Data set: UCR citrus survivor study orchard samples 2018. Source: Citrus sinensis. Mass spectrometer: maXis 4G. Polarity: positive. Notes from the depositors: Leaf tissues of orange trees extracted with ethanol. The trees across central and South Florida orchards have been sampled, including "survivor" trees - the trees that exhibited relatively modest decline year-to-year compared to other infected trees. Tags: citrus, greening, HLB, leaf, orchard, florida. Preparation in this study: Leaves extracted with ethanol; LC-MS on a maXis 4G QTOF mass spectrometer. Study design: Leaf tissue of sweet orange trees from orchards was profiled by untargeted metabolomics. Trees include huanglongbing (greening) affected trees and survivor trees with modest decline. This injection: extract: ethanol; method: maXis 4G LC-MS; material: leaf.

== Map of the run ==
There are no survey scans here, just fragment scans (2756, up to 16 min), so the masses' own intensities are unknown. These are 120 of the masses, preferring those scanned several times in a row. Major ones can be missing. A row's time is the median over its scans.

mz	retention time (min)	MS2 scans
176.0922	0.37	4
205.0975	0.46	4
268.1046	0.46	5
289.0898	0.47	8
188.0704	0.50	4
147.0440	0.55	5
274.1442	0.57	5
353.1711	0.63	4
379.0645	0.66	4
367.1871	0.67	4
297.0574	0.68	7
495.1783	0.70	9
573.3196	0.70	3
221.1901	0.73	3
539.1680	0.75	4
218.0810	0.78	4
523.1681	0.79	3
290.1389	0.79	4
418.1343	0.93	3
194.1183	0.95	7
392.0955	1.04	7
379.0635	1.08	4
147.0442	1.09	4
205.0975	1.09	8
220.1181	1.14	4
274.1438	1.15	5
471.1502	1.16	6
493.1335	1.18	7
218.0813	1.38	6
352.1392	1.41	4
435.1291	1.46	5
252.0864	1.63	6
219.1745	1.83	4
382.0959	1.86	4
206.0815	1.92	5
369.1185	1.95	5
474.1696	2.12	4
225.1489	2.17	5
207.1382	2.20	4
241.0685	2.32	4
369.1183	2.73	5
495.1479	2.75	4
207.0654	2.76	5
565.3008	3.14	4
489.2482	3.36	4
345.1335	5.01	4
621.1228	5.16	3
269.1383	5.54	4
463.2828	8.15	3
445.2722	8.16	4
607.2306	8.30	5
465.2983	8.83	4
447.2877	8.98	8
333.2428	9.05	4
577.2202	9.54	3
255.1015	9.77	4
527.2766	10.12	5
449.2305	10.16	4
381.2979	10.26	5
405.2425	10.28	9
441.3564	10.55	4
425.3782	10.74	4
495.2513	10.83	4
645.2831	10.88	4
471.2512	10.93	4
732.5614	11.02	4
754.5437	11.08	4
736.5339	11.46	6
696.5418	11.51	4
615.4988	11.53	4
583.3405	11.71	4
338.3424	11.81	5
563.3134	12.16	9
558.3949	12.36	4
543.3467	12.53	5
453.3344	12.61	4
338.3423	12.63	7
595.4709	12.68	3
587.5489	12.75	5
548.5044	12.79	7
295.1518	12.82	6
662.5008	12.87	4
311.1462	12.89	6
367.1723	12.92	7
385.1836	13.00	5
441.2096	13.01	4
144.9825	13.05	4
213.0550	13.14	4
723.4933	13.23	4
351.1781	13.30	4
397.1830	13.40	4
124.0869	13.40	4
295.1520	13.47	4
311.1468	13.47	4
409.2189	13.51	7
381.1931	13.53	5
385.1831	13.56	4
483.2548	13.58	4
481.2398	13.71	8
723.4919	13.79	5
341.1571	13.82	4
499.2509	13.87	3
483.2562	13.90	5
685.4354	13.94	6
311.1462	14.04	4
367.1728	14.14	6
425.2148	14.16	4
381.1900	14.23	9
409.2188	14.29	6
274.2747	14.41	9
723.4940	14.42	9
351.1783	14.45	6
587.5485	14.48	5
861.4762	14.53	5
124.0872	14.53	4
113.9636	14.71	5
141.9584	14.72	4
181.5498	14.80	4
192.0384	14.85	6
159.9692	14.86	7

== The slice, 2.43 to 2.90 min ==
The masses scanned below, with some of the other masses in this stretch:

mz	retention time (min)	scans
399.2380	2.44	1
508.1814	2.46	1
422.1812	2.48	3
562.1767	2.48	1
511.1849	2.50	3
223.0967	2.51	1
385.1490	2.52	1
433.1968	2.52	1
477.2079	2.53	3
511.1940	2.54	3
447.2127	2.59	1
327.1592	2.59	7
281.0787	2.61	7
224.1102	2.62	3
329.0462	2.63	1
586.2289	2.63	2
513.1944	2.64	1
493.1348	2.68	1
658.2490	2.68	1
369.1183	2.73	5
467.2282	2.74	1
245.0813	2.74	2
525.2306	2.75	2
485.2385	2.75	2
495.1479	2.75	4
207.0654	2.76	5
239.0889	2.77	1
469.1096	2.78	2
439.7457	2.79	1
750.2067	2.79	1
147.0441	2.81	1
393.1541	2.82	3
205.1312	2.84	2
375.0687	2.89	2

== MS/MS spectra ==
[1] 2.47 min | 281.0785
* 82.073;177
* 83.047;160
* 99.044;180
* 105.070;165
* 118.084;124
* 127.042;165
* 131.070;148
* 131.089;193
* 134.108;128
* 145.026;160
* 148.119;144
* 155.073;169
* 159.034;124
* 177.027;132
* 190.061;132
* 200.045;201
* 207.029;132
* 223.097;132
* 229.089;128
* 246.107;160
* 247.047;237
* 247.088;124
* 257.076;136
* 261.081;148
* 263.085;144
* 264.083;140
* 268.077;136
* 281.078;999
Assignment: Ion formula probably C15H14NaO4+. A better scan would help confirm this.

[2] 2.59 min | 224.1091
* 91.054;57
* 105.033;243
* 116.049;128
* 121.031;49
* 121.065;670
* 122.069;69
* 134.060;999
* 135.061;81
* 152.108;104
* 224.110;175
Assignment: The ion is C12H18NOS+.
Assigned peaks: m/z 91.054 C7H7+; m/z 105.033 C7H5O+; m/z 116.049 C8H6N+; m/z 121.065 C8H9O+; m/z 134.060 C8H8NO+; m/z 224.110 C12H18NOS+ (precursor)
Possible structures for C12H17NOS [M+H]+ (probability): S-butyl 2-(methylamino)benzenecarbothioate, CCCCSC(=O)c1ccccc1NC 0.12; something else 0.88

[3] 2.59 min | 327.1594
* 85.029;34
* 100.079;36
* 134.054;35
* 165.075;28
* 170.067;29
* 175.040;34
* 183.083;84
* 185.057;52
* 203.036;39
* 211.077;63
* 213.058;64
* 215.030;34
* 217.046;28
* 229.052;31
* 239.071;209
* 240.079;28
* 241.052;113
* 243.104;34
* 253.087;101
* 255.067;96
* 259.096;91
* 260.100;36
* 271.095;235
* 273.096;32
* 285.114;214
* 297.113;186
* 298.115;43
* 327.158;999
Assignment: The ion is C20H23O4+. A better scan would help confirm this.

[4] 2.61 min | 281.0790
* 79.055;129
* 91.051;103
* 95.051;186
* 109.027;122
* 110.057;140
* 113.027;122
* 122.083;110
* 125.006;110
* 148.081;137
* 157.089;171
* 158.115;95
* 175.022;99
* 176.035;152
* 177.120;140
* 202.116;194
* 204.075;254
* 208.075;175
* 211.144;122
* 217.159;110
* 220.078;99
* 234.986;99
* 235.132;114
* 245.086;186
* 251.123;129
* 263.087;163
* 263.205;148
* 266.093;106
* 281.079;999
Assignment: Ion formula probably C15H14NaO4+.

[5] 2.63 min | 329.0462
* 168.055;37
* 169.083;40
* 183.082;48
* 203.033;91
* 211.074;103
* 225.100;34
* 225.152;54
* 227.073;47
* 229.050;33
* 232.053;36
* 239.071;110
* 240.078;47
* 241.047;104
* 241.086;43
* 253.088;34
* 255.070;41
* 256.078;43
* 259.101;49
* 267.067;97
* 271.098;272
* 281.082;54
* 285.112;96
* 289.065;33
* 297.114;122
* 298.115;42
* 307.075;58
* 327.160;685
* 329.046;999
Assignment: The ion is C15H14NaO5S+. This ion alone may not settle the call.

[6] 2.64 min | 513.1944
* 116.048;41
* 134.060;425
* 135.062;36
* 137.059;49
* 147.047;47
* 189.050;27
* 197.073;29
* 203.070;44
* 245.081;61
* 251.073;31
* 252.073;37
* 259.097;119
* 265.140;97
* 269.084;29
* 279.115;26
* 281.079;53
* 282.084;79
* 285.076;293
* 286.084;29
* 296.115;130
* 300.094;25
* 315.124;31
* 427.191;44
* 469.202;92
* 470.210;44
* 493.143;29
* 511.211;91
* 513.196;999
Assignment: The ion is C22H34NaO12+. This ion alone may not settle the call.

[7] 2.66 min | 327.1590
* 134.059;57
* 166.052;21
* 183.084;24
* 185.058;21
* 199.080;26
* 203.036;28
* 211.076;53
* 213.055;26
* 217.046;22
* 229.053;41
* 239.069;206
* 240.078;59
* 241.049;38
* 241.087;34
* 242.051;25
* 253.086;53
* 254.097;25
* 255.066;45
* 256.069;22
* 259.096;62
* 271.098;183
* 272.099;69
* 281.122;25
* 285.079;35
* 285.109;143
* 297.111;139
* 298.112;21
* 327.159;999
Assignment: Likely formula C20H22O4 ([M+H]+, ion C20H23O4+).

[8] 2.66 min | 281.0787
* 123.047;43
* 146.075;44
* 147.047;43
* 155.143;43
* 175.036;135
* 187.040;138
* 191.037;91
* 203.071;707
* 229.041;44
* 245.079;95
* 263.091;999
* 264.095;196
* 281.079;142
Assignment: Ion formula probably C15H14NaO4+. A better scan would help confirm this. Much of the strong signal is not assigned to this ion.

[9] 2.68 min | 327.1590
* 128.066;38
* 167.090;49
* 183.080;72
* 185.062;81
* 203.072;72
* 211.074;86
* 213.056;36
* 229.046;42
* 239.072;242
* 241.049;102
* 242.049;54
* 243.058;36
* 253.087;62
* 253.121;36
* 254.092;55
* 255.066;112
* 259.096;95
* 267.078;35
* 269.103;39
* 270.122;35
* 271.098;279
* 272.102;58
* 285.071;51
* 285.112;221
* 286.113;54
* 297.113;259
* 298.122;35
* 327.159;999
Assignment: The ion is C20H23O4+. A better scan would help confirm this.

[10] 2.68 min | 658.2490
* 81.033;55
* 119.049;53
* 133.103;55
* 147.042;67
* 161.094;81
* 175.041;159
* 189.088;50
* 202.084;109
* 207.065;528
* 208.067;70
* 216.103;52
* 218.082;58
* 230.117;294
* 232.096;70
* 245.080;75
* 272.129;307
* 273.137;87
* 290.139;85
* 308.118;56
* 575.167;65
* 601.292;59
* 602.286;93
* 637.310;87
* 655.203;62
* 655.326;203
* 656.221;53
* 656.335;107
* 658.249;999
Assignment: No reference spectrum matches. No formula scored well. Fragments with one fitting formula: 81.033 C5H5O+.

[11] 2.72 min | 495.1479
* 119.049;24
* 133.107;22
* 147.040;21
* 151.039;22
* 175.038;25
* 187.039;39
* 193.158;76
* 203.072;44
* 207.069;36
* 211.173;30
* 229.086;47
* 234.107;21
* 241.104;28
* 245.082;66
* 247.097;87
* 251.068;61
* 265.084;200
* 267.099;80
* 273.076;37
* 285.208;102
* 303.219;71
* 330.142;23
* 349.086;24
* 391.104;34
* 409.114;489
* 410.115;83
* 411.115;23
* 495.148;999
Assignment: Ion formula probably C21H28NaO12+. A better scan would help confirm this.
Assigned peaks: m/z 119.049 C8H7O+; m/z 151.039 C8H7O3+; m/z 175.038 C10H7O3+; m/z 187.039 C11H7O3+; m/z 193.158 C13H21O+; m/z 229.086 C14H13O3+; m/z 241.104 C10H18NaO5+; m/z 245.082 C14H13O4+; m/z 247.097 C14H15O4+; m/z 251.068 C14H12NaO3+; m/z 265.084 C15H14NaO3+; m/z 267.099 C15H16NaO3+; m/z 273.076 C15H13O5+; m/z 391.104 C19H19O9+; m/z 409.114 C19H21O10+; m/z 495.148 C21H28NaO12+ (precursor)
Possible structures for C21H28O12 [M+Na]+ (probability): COc1cc(C=CC(=O)OCC2OC(OC(C)(C)C(=O)O)C(O)C(O)C2O)cc(OC)c1O 0.14; something else 0.86

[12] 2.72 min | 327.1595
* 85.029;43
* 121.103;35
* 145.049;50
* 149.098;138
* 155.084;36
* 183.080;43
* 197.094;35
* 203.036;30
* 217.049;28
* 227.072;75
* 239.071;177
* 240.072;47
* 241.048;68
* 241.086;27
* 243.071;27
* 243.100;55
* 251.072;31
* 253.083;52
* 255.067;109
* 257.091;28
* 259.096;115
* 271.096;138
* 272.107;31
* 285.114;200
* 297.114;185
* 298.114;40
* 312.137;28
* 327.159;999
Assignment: The ion is C20H23O4+. A better scan would help confirm this.

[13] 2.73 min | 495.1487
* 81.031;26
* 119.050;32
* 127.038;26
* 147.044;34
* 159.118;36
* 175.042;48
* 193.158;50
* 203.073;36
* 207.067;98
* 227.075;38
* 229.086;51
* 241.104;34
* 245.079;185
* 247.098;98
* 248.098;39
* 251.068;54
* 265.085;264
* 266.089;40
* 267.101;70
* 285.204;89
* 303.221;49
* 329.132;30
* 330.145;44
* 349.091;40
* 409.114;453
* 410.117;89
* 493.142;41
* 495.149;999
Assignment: Ion formula probably C21H28NaO12+. A better scan would help confirm this.
Assigned peaks: m/z 81.031 C3H6NaO+; m/z 119.050 C8H7O+; m/z 127.038 C6H7O3+; m/z 147.044 C9H7O2+; m/z 159.118 C12H15+; m/z 193.158 C13H21O+; m/z 227.075 C7H15O8+; m/z 229.086 C14H13O3+; m/z 241.104 C10H18NaO5+; m/z 245.079 C12H14NaO4+; m/z 247.098 C14H15O4+; m/z 251.068 C14H12NaO3+; m/z 267.101 C17H15O3+; m/z 349.091 C17H17O8+; m/z 409.114 C19H21O10+
Possible structures for C21H28O12 [M+Na]+ (probability): COc1cc(C=CC(=O)OCC2OC(OC(C)(C)C(=O)O)C(O)C(O)C2O)cc(OC)c1O 0.14; something else 0.86

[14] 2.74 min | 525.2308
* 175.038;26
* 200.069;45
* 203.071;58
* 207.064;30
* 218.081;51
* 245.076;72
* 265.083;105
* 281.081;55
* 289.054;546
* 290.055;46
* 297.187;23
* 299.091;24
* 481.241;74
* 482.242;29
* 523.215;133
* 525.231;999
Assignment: Ion formula probably C24H38NaO11+.
Assigned peaks: m/z 175.038 C10H7O3+; m/z 203.071 C12H11O3+; m/z 207.064 C9H12NaO4+; m/z 281.081 C17H13O4+; m/z 481.241 C23H38NaO9+; m/z 525.231 C24H38NaO11+ (precursor)

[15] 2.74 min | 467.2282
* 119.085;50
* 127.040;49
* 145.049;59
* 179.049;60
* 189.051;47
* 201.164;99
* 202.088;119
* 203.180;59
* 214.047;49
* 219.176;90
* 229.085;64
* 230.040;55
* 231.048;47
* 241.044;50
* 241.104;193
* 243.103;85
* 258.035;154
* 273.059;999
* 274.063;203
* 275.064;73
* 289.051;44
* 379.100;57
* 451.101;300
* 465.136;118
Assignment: Ion formula probably C24H35O9+. A better scan would help confirm this.

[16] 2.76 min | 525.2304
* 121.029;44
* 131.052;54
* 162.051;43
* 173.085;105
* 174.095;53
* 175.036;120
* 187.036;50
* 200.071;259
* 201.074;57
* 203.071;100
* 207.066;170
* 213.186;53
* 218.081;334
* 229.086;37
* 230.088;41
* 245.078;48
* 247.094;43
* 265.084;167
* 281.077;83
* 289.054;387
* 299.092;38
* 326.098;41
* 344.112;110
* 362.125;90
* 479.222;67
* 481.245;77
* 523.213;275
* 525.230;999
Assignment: The ion is C24H38NaO11+. A better scan would help confirm this.

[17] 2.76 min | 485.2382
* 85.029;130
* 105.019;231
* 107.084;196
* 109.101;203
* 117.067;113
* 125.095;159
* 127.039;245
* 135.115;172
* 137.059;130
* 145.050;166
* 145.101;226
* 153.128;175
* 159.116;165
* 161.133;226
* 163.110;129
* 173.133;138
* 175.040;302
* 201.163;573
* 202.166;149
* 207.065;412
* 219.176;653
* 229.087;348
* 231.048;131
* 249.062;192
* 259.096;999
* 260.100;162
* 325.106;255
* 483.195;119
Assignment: The ion is C24H37O10+.
Assigned peaks: m/z 85.029 C4H5O2+; m/z 105.019 C3H5O4+; m/z 109.101 C8H13+; m/z 127.039 C6H7O3+; m/z 137.059 C8H9O2+; m/z 145.050 C6H9O4+; m/z 145.101 C11H13+; m/z 153.128 C10H17O+; m/z 159.116 C12H15+; m/z 161.133 C12H17+; m/z 173.133 C13H17+; m/z 201.163 C15H21+; m/z 207.065 C11H11O4+; m/z 229.087 C14H13O3+; m/z 249.062 C9H13O8+; m/z 259.096 C15H15O4+

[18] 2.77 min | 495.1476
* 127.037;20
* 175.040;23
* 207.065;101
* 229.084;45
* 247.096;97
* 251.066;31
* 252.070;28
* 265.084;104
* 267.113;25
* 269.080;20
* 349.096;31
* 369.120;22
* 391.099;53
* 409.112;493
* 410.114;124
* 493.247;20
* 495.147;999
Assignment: Likely formula C21H28O12 ([M+Na]+, ion C21H28NaO12+). Class: Cinnamic acids and derivatives.
Assigned peaks: m/z 127.037 C4H8NaO3+; m/z 175.040 C10H7O3+; m/z 207.065 C11H11O4+; m/z 229.084 C12H14NaO3+; m/z 247.096 C14H15O4+; m/z 265.084 C15H14NaO3+; m/z 369.120 C17H21O9+; m/z 391.099 C17H20NaO9+; m/z 495.147 C21H28NaO12+ (precursor)
Possible structures for C21H28O12 [M+Na]+ (probability): COc1cc(C=CC(=O)OCC2OC(OC(C)(C)C(=O)O)C(O)C(O)C2O)cc(OC)c1O 0.29; something else 0.71

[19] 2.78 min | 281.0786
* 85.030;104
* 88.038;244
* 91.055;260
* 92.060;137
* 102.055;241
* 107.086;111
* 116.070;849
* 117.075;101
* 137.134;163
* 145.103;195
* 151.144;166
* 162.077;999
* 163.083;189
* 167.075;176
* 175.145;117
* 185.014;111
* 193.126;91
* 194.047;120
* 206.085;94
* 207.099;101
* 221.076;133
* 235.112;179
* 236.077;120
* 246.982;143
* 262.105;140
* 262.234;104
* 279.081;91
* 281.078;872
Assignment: Ion formula probably C15H14NaO4+. Much of the strong signal is not assigned to this ion.

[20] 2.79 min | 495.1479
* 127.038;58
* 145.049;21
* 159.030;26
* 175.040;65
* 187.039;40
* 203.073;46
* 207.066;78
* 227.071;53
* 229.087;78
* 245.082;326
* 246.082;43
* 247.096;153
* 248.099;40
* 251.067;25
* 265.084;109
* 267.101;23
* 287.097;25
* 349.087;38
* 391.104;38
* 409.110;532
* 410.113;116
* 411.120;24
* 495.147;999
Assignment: Tentatively COc1cc(C=CC(=O)OCC2OC(OC(C)(C)C(=O)O)C(O)C(O)C2O)cc(OC)c1O or a related isomer (C21H28O12, [M+Na]+).
Assigned peaks: m/z 127.038 C6H7O3+; m/z 145.049 C6H9O4+; m/z 175.040 C10H7O3+; m/z 187.039 C11H7O3+; m/z 207.066 C11H11O4+; m/z 227.071 C14H11O3+; m/z 229.087 C14H13O3+; m/z 245.082 C14H13O4+; m/z 247.096 C14H15O4+; m/z 251.067 C14H12NaO3+; m/z 265.084 C15H14NaO3+; m/z 267.101 C17H15O3+; m/z 287.097 C9H19O10+; m/z 391.104 C19H19O9+; m/z 409.110 C17H22NaO10+; m/z 495.147 C21H28NaO12+ (precursor)

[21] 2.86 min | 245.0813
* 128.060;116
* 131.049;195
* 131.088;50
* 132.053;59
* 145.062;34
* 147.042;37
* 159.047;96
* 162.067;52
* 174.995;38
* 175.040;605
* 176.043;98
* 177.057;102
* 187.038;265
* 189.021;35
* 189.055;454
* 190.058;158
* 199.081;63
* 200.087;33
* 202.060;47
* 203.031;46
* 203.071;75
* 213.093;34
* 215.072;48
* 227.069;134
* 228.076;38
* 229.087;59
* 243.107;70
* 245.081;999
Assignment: Likely formula C14H12O4 ([M+H]+, ion C14H13O4+). Class: Coumarins and derivatives.
Assigned peaks: m/z 131.049 C9H7O+; m/z 175.040 C10H7O3+; m/z 187.038 C11H7O3+; m/z 189.055 C11H9O3+; m/z 203.071 C12H11O3+; m/z 227.069 C14H11O3+; m/z 245.081 C14H13O4+ (precursor)

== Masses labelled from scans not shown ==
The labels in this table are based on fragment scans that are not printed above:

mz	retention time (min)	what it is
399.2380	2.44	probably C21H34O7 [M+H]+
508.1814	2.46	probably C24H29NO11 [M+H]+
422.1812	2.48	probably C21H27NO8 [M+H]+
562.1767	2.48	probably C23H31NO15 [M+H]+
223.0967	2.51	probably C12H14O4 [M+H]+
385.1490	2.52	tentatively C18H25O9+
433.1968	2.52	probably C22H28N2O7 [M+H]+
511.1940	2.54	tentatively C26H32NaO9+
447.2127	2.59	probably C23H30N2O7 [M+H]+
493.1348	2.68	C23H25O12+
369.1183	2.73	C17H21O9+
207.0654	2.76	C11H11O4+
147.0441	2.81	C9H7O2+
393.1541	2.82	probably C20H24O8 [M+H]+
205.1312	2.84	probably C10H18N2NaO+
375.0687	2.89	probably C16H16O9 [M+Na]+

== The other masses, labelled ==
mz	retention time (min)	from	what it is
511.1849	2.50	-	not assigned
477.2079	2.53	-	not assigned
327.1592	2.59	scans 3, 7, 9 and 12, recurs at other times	probably C20H22O4 [M+H]+ (perhaps background, or a peak's tail)
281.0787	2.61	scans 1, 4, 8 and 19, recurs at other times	tentatively C15H14NaO4+ (perhaps background, or a peak's tail)
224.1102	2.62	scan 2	C12H18NOS+
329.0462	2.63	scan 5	probably C15H14NaO5S+
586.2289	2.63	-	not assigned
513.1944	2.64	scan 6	probably C22H34NaO12+
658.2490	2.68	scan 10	not assigned
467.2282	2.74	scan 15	tentatively C24H35O9+
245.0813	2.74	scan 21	probably C14H12O4 [M+H]+
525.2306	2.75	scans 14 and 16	tentatively C24H38NaO11+
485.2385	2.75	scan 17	C24H37O10+
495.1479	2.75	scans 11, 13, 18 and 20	tentatively COc1cc(C=CC(=O)OCC2OC(OC(C)(C)C(=O)O)C(O)C(O)C2O)cc(OC)c1O or an isomer, C21H28O12 [M+Na]+
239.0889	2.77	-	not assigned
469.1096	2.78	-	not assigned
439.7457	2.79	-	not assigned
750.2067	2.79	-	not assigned